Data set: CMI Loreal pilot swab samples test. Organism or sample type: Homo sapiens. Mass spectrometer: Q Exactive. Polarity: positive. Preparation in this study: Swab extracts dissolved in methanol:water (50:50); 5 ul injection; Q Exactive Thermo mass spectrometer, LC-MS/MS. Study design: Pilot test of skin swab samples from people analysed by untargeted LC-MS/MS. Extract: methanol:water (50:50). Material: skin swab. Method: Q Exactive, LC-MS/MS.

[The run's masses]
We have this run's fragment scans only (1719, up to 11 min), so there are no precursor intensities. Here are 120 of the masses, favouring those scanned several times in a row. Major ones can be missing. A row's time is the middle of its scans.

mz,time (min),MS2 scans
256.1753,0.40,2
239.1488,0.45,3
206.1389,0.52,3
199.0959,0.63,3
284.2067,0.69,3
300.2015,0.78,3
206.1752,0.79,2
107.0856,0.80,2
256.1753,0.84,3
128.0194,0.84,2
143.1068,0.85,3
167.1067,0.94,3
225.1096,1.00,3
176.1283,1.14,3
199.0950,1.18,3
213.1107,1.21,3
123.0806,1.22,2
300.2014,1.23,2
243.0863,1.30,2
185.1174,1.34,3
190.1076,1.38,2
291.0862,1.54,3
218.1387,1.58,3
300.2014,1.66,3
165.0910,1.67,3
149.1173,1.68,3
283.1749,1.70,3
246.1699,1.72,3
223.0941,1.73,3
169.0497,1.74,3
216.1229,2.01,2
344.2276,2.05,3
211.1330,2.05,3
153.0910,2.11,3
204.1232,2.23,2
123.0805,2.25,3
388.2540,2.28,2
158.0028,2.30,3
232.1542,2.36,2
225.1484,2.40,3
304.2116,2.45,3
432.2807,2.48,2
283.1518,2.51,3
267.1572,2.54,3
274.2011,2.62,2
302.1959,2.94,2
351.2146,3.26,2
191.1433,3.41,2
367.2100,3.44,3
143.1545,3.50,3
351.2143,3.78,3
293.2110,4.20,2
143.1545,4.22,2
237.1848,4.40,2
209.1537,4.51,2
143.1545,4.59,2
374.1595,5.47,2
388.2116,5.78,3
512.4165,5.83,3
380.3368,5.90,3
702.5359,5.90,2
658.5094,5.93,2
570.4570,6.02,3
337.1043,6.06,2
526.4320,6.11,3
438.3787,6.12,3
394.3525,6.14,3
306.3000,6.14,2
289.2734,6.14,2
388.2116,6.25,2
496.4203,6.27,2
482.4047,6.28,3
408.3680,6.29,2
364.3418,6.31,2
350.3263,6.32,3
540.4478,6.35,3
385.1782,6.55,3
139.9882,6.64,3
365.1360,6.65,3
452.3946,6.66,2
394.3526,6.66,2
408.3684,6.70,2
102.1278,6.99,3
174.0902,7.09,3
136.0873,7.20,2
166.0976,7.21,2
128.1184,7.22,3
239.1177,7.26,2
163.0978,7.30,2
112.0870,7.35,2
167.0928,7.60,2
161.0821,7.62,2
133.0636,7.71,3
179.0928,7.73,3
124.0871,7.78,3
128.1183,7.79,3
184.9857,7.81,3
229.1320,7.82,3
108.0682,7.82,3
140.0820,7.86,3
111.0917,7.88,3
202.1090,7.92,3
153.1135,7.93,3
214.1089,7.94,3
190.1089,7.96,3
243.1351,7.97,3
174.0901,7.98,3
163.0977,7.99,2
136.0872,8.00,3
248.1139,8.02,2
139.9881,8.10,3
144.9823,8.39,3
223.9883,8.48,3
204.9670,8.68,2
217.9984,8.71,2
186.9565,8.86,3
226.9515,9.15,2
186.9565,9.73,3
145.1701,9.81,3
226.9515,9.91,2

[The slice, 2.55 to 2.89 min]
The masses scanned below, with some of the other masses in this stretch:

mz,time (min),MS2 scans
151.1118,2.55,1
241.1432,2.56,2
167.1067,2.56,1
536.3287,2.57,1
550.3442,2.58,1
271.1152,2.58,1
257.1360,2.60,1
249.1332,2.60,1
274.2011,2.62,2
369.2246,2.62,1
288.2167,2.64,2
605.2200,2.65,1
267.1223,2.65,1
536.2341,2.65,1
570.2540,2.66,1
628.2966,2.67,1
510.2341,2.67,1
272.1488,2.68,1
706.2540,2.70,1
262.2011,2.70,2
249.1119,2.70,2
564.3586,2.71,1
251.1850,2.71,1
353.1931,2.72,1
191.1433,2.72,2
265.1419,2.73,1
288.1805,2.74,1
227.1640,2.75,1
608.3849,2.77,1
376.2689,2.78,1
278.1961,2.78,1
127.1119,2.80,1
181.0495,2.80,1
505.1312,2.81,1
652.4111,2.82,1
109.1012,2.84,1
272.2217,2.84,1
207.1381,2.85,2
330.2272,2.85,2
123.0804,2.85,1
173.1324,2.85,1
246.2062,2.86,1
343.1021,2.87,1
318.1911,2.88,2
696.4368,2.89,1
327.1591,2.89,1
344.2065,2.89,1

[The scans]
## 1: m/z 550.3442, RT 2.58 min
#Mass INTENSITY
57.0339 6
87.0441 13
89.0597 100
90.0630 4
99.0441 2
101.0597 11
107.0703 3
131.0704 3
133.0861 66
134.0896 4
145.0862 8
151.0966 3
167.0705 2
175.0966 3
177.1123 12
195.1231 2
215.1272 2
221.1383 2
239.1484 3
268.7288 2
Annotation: [M+NH4]+ of C23H48O13; a weak lead is OCCOCCOCCOCC(COCCOCCO)(COCCOCCO)COCCOCCO or something close to it. Estimated probability 0.51.
Fragment ions: m/z 177.1123 C8H17O4+; m/z 145.0862 C7H13O3+; m/z 133.0861 C6H13O3+; m/z 101.0597 C5H9O2+; m/z 89.0597 C4H9O2+; m/z 87.0441 C4H7O2+; m/z 57.0339 C3H5O+

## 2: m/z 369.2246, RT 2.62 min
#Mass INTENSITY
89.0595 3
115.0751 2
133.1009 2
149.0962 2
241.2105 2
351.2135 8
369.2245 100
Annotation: Ion formula probably C18H34NaO6+. Estimated probability 0.52.
Fragment ions: m/z 369.2245 C18H34NaO6+ (precursor); m/z 351.2135 C18H32NaO5+ (H2O lost); m/z 149.0962 C10H13O+; m/z 133.1009 C10H13+; m/z 115.0751 C6H11O2+; m/z 89.0595 C4H9O2+

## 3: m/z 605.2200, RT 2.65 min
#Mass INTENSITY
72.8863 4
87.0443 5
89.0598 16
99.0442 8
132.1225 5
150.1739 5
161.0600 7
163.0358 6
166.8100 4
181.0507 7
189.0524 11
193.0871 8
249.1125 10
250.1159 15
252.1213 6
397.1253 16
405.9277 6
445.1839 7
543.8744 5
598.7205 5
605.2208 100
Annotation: C28H38NaO13+; most likely C28H38O13 as [M+Na]+. No structure assigned. Estimated probability 0.87.
Fragment ions: m/z 605.2208 C28H38NaO13+ (precursor); m/z 445.1839 C22H30NaO8+; m/z 397.1253 C20H22NaO7+; m/z 249.1125 C14H17O4+; m/z 193.0871 C11H13O3+; m/z 189.0524 C9H10NaO3+; m/z 163.0358 C7H8NaO3+; m/z 161.0600 C10H9O2+; m/z 99.0442 C5H7O2+; m/z 89.0598 C4H9O2+; m/z 87.0443 C4H7O2+
Structure candidates for C28H38O13 [M+Na]+, most likely first: Lyoniresinol 9'-glucoside, COc1cc(C2c3c(cc(OC)c(O)c3OC)CC(CO)C2COC2OC(CO)C(O)C(O)C2O)cc(OC)c1O: 0.43; not listed: 0.57

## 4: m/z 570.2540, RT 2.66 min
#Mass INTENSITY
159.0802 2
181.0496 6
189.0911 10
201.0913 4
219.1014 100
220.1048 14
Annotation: [M+NH4]+ of C27H36O12; a weak lead is 5'-Methoxyisolariciresinol 3alpha-O-beta-glucopyranoside, COc1cc2c(cc1O)C(c1cc(OC)c(O)c(OC)c1)C(COC1OC(CO)C(O)C(O)C1O)C(CO)C2 or something close to it. Estimated probability 0.53. Likely class: Lignan glycosides.
Fragment ions: m/z 219.1014 C13H15O3+; m/z 201.0913 C13H13O2+; m/z 189.0911 C12H13O2+; m/z 181.0496 C9H9O4+
Structure candidates for C27H36O12 [M+NH4]+, most likely first: 5'-Methoxyisolariciresinol 3alpha-O-beta-glucopyranoside, COc1cc2c(cc1O)C(c1cc(OC)c(O)c(OC)c1)C(COC1OC(CO)C(O)C(O)C1O)C(CO)C2: 0.18; Lyoniside, COc1cc(C2c3c(cc(OC)c(O)c3OC)CC(CO)C2COC2OCC(O)C(O)C2O)cc(OC)c1O: 0.13; not listed: 0.69

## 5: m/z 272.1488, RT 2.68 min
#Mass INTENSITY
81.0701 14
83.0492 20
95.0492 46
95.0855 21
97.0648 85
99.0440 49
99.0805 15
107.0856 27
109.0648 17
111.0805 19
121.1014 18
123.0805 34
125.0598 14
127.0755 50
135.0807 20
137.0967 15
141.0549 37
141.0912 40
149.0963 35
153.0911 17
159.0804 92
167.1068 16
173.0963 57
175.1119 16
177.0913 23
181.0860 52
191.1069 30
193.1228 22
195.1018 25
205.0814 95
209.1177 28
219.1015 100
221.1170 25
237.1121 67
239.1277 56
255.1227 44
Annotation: C13H22NO5+; most likely C13H18O5 as [M+NH4]+. No structure assigned. Estimated probability 0.75.
Fragment ions: m/z 255.1227 C13H19O5+ (NH3 lost); m/z 237.1121 C13H17O4+ (H2O + NH3 lost); m/z 219.1015 C13H15O3+ (2 H2O + NH3 lost); m/z 209.1177 C12H17O3+ (CH5NO2 lost); m/z 195.1018 C11H15O3+ (C2H7NO2 lost); m/z 193.1228 C12H17O2+ (CH5NO3 lost); m/z 191.1069 C12H15O2+; m/z 181.0860 C10H13O3+ (C3H9NO2 lost); m/z 177.0913 C11H13O2+; m/z 175.1119 C12H15O+; m/z 173.0963 C12H13O+; m/z 167.1068 C10H15O2+; m/z 159.0804 C11H11O+; m/z 153.0911 C9H13O2+; m/z 149.0963 C10H13O+; m/z 141.0912 C8H13O2+; m/z 141.0549 C7H9O3+; m/z 137.0967 C9H13O+; m/z 135.0807 C9H11O+; m/z 127.0755 C7H11O2+; m/z 125.0598 C7H9O2+; m/z 123.0805 C8H11O+; m/z 121.1014 C9H13+; m/z 111.0805 C7H11O+; m/z 109.0648 C7H9O+; m/z 107.0856 C8H11+; m/z 99.0805 C6H11O+; m/z 99.0440 C5H7O2+; m/z 97.0648 C6H9O+; m/z 95.0855 C7H11+; m/z 95.0492 C6H7O+; m/z 83.0492 C5H7O+; m/z 81.0701 C6H9+

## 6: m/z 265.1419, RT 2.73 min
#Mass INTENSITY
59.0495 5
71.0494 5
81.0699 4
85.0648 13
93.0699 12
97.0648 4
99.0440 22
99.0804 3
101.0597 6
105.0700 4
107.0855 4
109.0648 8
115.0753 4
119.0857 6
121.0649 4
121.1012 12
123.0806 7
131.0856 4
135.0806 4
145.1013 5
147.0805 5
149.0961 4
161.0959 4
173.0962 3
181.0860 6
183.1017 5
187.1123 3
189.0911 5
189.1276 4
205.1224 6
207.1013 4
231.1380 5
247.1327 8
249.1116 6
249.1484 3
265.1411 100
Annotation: Losses from the precursor: H2O to 247.1327. Fragments with one fitting formula: 161.0959 C11H13O+, 149.0961 C10H13O+, 145.1013 C11H13+, 135.0806 C9H11O+, 131.0856 C10H11+, 123.0806 C8H11O+, 121.1012 C9H13+, 121.0649 C8H9O+, 119.0857 C9H11+, 115.0753 C6H11O2+, 109.0648 C7H9O+, 107.0855 C8H11+, 105.0700 C8H9+, 101.0597 C5H9O2+, 99.0804 C6H11O+, 99.0440 C5H7O2+, 97.0648 C6H9O+, 93.0699 C7H9+, 85.0648 C5H9O+, 81.0699 C6H9+, 71.0494 C4H7O+, 59.0495 C3H7O+.

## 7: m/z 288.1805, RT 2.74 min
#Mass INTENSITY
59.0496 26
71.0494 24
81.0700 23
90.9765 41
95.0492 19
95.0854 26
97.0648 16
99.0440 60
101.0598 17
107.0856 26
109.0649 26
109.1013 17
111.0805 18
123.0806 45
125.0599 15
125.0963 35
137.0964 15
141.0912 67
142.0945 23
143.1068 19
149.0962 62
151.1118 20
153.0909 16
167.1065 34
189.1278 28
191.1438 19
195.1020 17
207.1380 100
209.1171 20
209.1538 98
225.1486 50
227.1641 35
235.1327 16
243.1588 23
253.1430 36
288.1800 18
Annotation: C14H26NO5+; most likely C14H22O5 as [M+NH4]+. No structure assigned. Estimated probability 0.80.
Fragment ions: m/z 288.1800 C14H26NO5+ (precursor); m/z 253.1430 C14H21O4+ (H2O + NH3 lost); m/z 243.1588 C13H23O4+ (CH3NO lost); m/z 235.1327 C14H19O3+ (2 H2O + NH3 lost); m/z 227.1641 C13H23O3+ (CH3NO2 lost); m/z 225.1486 C13H21O3+ (CH5NO2 lost); m/z 209.1538 C13H21O2+ (CH5NO3 lost); m/z 209.1171 C12H17O3+; m/z 207.1380 C13H19O2+; m/z 195.1020 C11H15O3+; m/z 191.1438 C13H19O+; m/z 189.1278 C13H17O+; m/z 167.1065 C10H15O2+; m/z 153.0909 C9H13O2+; m/z 151.1118 C10H15O+; m/z 149.0962 C10H13O+; m/z 143.1068 C8H15O2+; m/z 141.0912 C8H13O2+; m/z 137.0964 C9H13O+; m/z 125.0963 C8H13O+; m/z 125.0599 C7H9O2+; m/z 123.0806 C8H11O+; m/z 111.0805 C7H11O+; m/z 109.1013 C8H13+; m/z 109.0649 C7H9O+; m/z 107.0856 C8H11+; m/z 101.0598 C5H9O2+; m/z 99.0440 C5H7O2+; m/z 97.0648 C6H9O+; m/z 95.0854 C7H11+; m/z 95.0492 C6H7O+; m/z 81.0700 C6H9+; m/z 71.0494 C4H7O+; m/z 59.0496 C3H7O+

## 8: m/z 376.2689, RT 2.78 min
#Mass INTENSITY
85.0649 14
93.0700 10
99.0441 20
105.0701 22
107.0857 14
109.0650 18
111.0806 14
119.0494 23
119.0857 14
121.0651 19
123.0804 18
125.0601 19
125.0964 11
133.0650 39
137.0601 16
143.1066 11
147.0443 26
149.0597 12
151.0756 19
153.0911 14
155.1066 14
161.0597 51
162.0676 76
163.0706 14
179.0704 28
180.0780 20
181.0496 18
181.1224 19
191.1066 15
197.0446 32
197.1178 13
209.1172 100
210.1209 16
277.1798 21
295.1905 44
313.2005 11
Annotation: Fragments with one fitting formula: 155.1066 C9H15O2+, 153.0911 C9H13O2+, 151.0756 C9H11O2+, 143.1066 C8H15O2+, 137.0601 C8H9O2+, 125.0964 C8H13O+, 125.0601 C7H9O2+, 123.0804 C8H11O+, 121.0651 C8H9O+, 119.0857 C9H11+, 111.0806 C7H11O+, 109.0650 C7H9O+, 107.0857 C8H11+, 105.0701 C8H9+, 99.0441 C5H7O2+, 93.0700 C7H9+, 85.0649 C5H9O+.

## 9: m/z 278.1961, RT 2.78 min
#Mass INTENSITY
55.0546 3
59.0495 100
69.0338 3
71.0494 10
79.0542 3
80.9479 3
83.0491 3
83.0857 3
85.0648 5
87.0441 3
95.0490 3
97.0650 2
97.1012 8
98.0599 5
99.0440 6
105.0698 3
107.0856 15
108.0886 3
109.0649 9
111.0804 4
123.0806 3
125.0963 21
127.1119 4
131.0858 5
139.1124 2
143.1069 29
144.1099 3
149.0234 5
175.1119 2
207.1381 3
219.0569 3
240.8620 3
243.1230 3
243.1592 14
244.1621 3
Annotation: C13H28NO5+; most likely C13H24O5 as [M+NH4]+. No structure assigned. Estimated probability 0.97.
Fragment ions: m/z 243.1592 C13H23O4+ (H2O + NH3 lost); m/z 143.1069 C8H15O2+; m/z 131.0858 C10H11+; m/z 127.1119 C8H15O+; m/z 125.0963 C8H13O+; m/z 109.0649 C7H9O+; m/z 107.0856 C8H11+; m/z 99.0440 C5H7O2+; m/z 97.1012 C7H13+; m/z 85.0648 C5H9O+; m/z 71.0494 C4H7O+; m/z 59.0495 C3H7O+

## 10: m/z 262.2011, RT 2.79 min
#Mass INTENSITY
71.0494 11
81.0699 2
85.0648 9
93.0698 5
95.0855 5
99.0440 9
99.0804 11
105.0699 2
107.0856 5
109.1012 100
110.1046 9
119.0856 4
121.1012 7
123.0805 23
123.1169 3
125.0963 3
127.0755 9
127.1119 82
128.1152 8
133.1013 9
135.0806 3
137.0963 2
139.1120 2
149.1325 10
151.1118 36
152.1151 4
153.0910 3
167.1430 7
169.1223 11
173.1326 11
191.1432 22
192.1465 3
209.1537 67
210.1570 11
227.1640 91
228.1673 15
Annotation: C13H28NO4+; most likely C13H24O4 as [M+NH4]+. No structure assigned. Estimated probability 0.99.
Fragment ions: m/z 227.1640 C13H23O3+ (H2O + NH3 lost); m/z 209.1537 C13H21O2+ (2 H2O + NH3 lost); m/z 191.1432 C13H19O+; m/z 173.1326 C13H17+; m/z 169.1223 C10H17O2+; m/z 167.1430 C11H19O+; m/z 151.1118 C10H15O+; m/z 149.1325 C11H17+; m/z 133.1013 C10H13+; m/z 127.1119 C8H15O+; m/z 127.0755 C7H11O2+; m/z 123.0805 C8H11O+; m/z 121.1012 C9H13+; m/z 109.1012 C8H13+; m/z 107.0856 C8H11+; m/z 99.0804 C6H11O+; m/z 99.0440 C5H7O2+; m/z 95.0855 C7H11+; m/z 93.0698 C7H9+; m/z 85.0648 C5H9O+; m/z 71.0494 C4H7O+
Structure candidates for C13H24O4 [M+NH4]+, most likely first: CC(=O)CCC(O)C1(C)CCC(C(C)(C)O)O1: 0.11; not listed: 0.89

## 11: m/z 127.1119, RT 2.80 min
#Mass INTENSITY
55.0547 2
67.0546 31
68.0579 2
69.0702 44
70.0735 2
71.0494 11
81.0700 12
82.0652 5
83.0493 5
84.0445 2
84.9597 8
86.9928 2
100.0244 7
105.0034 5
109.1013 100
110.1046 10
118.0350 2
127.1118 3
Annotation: Composition C8H15O+; not identified further. Estimated probability 1.00.
Fragment ions: m/z 127.1118 C8H15O+ (precursor); m/z 109.1013 C8H13+ (H2O lost); m/z 83.0493 C5H7O+ (C3H8 lost); m/z 81.0700 C6H9+ (C2H6O lost); m/z 71.0494 C4H7O+ (C4H8 lost); m/z 69.0702 C5H9+ (C3H6O lost); m/z 67.0546 C5H7+ (C3H8O lost)
Structure candidates for C8H14O [M+H]+, most likely first: sulcatone, CC(=O)CCC=C(C)C: 0.32; 5-Octen-2-one, CCC=CCCC(C)=O: 0.05; 5-Methyl-5-hepten-2-one, CC=C(C)CCC(C)=O: 0.05; not listed: 0.58

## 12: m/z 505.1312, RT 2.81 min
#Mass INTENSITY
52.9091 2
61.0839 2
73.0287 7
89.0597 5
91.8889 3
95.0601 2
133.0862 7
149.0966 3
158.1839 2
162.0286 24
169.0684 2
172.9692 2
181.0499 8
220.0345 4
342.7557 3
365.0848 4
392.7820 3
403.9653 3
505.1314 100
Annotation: C22H26NaO12+; most likely C22H26O12 as [M+Na]+. No structure assigned. Estimated probability 0.87.
Fragment ions: m/z 505.1314 C22H26NaO12+ (precursor); m/z 365.0848 C15H18NaO9+; m/z 220.0345 C9H9NaO5+•; m/z 181.0499 C9H9O4+; m/z 162.0286 C7H7NaO3+•; m/z 149.0966 C10H13O+; m/z 133.0862 C6H13O3+; m/z 89.0597 C4H9O2+; m/z 73.0287 C3H5O2+
Structure candidates for C22H26O12 [M+Na]+, most likely first: 4-Hydroxy-2-methoxyphenol 1-O-(6-O-syringoyl)glucoside, COc1cc(O)ccc1OC1OC(COC(=O)c2cc(OC)c(O)c(OC)c2)C(O)C(O)C1O: 0.35; COc1cc(OC2OC(COC(=O)c3cc(OC)c(O)c(OC)c3)C(O)C(O)C2O)ccc1O: 0.21; COc1ccc(OC2OC(COC(=O)c3cc(OC)c(O)c(OC)c3)C(O)C(O)C2O)c(O)c1: 0.05; not listed: 0.39

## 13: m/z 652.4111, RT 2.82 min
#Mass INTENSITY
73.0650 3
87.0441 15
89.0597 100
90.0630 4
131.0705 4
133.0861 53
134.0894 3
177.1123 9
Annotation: Formula C28H58O15, ion [M+NH4]+. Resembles HO-PEG14-OH (C(COCCOCCOCCOCCOCCOCCOCCOCCOCCO)OCCOCCOCCOCCO) but not peak for peak; possibly an isomer.
Fragment ions: m/z 177.1123 C8H17O4+; m/z 133.0861 C6H13O3+; m/z 131.0705 C6H11O3+; m/z 89.0597 C4H9O2+; m/z 87.0441 C4H7O2+; m/z 73.0650 C4H9O+

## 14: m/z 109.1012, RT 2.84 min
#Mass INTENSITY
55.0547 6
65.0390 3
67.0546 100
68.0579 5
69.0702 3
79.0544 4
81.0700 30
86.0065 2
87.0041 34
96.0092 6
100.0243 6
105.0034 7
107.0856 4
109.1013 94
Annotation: Composition C8H13+; not identified further. Estimated probability 1.00.
Fragment ions: m/z 109.1013 C8H13+ (precursor); m/z 81.0700 C6H9+ (C2H4 lost); m/z 79.0544 C6H7+ (C2H6 lost); m/z 67.0546 C5H7+ (C3H6 lost); m/z 55.0547 C4H7+ (C4H6 lost)

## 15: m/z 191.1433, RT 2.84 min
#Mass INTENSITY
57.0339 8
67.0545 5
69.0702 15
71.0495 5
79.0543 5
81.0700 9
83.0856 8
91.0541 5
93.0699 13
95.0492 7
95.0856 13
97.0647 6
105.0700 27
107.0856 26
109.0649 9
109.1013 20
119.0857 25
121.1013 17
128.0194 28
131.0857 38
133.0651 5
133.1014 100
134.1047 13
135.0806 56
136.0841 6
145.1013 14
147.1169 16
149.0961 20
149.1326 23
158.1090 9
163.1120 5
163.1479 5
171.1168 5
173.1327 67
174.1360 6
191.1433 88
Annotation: Composition C13H19O+; not identified further. Estimated probability 1.00.
Fragment ions: m/z 191.1433 C13H19O+ (precursor); m/z 173.1327 C13H17+ (H2O lost); m/z 163.1479 C12H19+ (CO lost); m/z 163.1120 C11H15O+ (C2H4 lost); m/z 149.1326 C11H17+ (C2H2O lost); m/z 149.0961 C10H13O+ (C3H6 lost); m/z 147.1169 C11H15+ (C2H4O lost); m/z 145.1013 C11H13+ (C2H6O lost); m/z 135.0806 C9H11O+ (C4H8 lost); m/z 133.1014 C10H13+ (C3H6O lost); m/z 133.0651 C9H9O+ (C4H10 lost); m/z 131.0857 C10H11+ (C3H8O lost); m/z 121.1013 C9H13+ (C4H6O lost); m/z 119.0857 C9H11+ (C4H8O lost); m/z 109.1013 C8H13+ (C5H6O lost); m/z 109.0649 C7H9O+ (C6H10 lost); m/z 107.0856 C8H11+ (C5H8O lost); m/z 105.0700 C8H9+ (C5H10O lost); m/z 97.0647 C6H9O+ (C7H10 lost); m/z 95.0856 C7H11+ (C6H8O lost); m/z 95.0492 C6H7O+ (C7H12 lost); m/z 93.0699 C7H9+ (C6H10O lost); m/z 91.0541 C7H7+; m/z 83.0856 C6H11+; m/z 81.0700 C6H9+; m/z 79.0543 C6H7+; m/z 71.0495 C4H7O+; m/z 69.0702 C5H9+; m/z 67.0545 C5H7+; m/z 57.0339 C3H5O+

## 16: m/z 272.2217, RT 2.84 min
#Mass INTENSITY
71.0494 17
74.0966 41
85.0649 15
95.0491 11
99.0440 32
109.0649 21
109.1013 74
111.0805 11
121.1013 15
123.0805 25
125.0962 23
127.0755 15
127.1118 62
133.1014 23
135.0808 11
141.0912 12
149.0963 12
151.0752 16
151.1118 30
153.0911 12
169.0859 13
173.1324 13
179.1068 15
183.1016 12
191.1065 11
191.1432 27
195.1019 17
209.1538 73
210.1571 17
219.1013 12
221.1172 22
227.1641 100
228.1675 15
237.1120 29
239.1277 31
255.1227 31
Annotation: Composition C15H30NO3+; not identified further. Estimated probability 0.99.
Fragment ions: m/z 227.1641 C13H23O3+ (C2H7N lost); m/z 209.1538 C13H21O2+; m/z 191.1432 C13H19O+; m/z 173.1324 C13H17+; m/z 149.0963 C10H13O+; m/z 141.0912 C8H13O2+; m/z 135.0808 C9H11O+; m/z 133.1014 C10H13+; m/z 127.1118 C8H15O+; m/z 127.0755 C7H11O2+; m/z 125.0962 C8H13O+; m/z 123.0805 C8H11O+; m/z 121.1013 C9H13+; m/z 111.0805 C7H11O+; m/z 109.1013 C8H13+; m/z 109.0649 C7H9O+; m/z 99.0440 C5H7O2+; m/z 95.0491 C6H7O+; m/z 85.0649 C5H9O+; m/z 71.0494 C4H7O+

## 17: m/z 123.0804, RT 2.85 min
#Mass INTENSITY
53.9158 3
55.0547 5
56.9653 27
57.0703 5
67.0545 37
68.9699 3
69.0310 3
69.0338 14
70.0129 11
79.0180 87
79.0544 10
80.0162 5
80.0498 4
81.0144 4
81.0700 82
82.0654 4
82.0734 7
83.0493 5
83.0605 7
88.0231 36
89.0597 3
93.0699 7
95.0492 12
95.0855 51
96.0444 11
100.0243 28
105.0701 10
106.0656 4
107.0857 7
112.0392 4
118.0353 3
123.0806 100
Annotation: C8H11O+; most likely C8H10O as [M+H]+. No structure assigned. Estimated probability 0.84.
Fragment ions: m/z 123.0806 C8H11O+ (precursor); m/z 105.0701 C8H9+ (H2O lost); m/z 95.0855 C7H11+ (CO lost); m/z 95.0492 C6H7O+ (C2H4 lost); m/z 93.0699 C7H9+ (CH2O lost); m/z 83.0493 C5H7O+ (C3H4 lost); m/z 81.0700 C6H9+ (C2H2O lost); m/z 79.0544 C6H7+ (C2H4O lost); m/z 79.0180 C5H3O+ (C3H8 lost); m/z 69.0338 C4H5O+ (C4H6 lost); m/z 67.0545 C5H7+ (C3H4O lost); m/z 57.0703 C4H9+ (C4H2O lost); m/z 55.0547 C4H7+ (C4H4O lost)

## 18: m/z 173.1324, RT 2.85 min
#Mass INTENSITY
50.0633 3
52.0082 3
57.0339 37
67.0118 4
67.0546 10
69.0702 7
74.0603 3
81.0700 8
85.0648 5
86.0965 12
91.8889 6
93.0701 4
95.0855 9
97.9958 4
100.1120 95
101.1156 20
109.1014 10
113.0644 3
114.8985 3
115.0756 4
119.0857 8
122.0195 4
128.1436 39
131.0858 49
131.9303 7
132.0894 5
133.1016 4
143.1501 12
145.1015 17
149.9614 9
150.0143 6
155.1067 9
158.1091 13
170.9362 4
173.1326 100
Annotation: Losses from the precursor: C2H4 to 145.1015, C3H6 to 131.0858. Fragments with one fitting formula: 145.1015 C11H13+, 131.0858 C10H11+, 119.0857 C9H11+, 95.0855 C7H11+, 81.0700 C6H9+, 69.0702 C5H9+, 67.0546 C5H7+.

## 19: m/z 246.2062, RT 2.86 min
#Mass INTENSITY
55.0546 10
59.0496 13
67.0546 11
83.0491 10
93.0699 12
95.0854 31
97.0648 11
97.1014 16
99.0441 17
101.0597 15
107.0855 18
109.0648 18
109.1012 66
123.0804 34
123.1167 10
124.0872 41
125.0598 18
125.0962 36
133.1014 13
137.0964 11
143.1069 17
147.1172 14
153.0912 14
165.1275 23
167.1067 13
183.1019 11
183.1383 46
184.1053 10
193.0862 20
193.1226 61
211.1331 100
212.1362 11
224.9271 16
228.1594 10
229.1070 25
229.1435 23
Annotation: Composition C13H28NO3+; not identified further. Estimated probability 0.90.
Fragment ions: m/z 183.1383 C11H19O2+; m/z 165.1275 C11H17O+; m/z 147.1172 C11H15+; m/z 143.1069 C8H15O2+; m/z 133.1014 C10H13+; m/z 125.0962 C8H13O+; m/z 125.0598 C7H9O2+; m/z 123.1167 C9H15+; m/z 123.0804 C8H11O+; m/z 109.1012 C8H13+; m/z 109.0648 C7H9O+; m/z 107.0855 C8H11+; m/z 101.0597 C5H9O2+; m/z 99.0441 C5H7O2+; m/z 97.1014 C7H13+; m/z 97.0648 C6H9O+; m/z 95.0854 C7H11+; m/z 93.0699 C7H9+; m/z 83.0491 C5H7O+; m/z 67.0546 C5H7+; m/z 59.0496 C3H7O+; m/z 55.0546 C4H7+

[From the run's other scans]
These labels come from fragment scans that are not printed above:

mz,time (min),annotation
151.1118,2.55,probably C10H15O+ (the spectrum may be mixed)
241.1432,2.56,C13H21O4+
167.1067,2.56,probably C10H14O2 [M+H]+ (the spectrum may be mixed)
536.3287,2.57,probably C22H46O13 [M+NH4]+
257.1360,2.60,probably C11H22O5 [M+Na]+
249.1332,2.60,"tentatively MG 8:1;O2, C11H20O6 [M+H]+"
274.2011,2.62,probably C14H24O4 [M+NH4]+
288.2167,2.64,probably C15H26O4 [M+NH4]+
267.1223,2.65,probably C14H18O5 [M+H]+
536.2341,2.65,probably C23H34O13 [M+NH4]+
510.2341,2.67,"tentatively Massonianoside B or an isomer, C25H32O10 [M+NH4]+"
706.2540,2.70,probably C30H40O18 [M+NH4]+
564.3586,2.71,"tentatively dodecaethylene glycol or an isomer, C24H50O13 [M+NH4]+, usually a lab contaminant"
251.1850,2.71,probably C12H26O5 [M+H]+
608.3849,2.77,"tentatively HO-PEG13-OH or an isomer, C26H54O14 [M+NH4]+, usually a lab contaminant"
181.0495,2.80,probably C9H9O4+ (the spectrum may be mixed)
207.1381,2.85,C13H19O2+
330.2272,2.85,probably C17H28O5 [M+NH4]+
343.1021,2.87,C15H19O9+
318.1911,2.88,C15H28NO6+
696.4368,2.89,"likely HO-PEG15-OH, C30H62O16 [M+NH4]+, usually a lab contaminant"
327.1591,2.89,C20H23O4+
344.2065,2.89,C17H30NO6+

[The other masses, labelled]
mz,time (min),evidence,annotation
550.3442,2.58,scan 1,"tentatively OCCOCCOCCOCC(COCCOCCO)(COCCOCCO)COCCOCCO or an isomer, C23H48O13 [M+NH4]+, usually a lab contaminant"
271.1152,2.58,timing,probably [M+Na]+ of the molecule that gives 249.1332 (tentatively MG 8:1;O2)
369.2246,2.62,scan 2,tentatively C18H34NaO6+
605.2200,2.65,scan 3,probably C28H38O13 [M+Na]+
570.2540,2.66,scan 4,"tentatively 5'-Methoxyisolariciresinol 3alpha-O-beta-glucopyranoside or an isomer, C27H36O12 [M+NH4]+"
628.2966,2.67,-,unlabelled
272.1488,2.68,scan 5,probably C13H18O5 [M+NH4]+
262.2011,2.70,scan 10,probably C13H24O4 [M+NH4]+
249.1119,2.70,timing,probably [M+H-H2O]+ of the molecule that gives 267.1223 (C14H18O5)
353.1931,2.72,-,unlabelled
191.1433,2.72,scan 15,C13H19O+
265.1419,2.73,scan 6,unlabelled
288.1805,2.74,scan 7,probably C14H22O5 [M+NH4]+
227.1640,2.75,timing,probably [M+H-H2O]+ of the molecule that gives 262.2011 (C13H24O4)
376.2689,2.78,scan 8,unlabelled
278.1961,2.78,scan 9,probably C13H24O5 [M+NH4]+
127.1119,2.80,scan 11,C8H15O+
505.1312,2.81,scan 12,probably C22H26O12 [M+Na]+
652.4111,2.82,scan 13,"tentatively HO-PEG14-OH or an isomer, C28H58O15 [M+NH4]+, usually a lab contaminant"
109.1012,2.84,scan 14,C8H13+
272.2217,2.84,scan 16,C15H30NO3+
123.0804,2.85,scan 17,probably C8H10O [M+H]+
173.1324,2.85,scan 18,unlabelled
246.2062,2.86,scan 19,C13H28NO3+

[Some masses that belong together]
- At 2.60 min, 2 masses probably come from one molecule, tentatively MG 8:1;O2 (C11H20O6): 249.1332 [M+H]+ and 271.1152 [M+Na]+.
- At 2.65 min, 2 masses probably come from one molecule, C14H18O5: 267.1223 [M+H]+ and 249.1119 [M+H-H2O]+.
- At 2.70 min, 2 masses probably come from one molecule, C13H24O4: 262.2011 [M+NH4]+ and 227.1640 [M+H-H2O]+.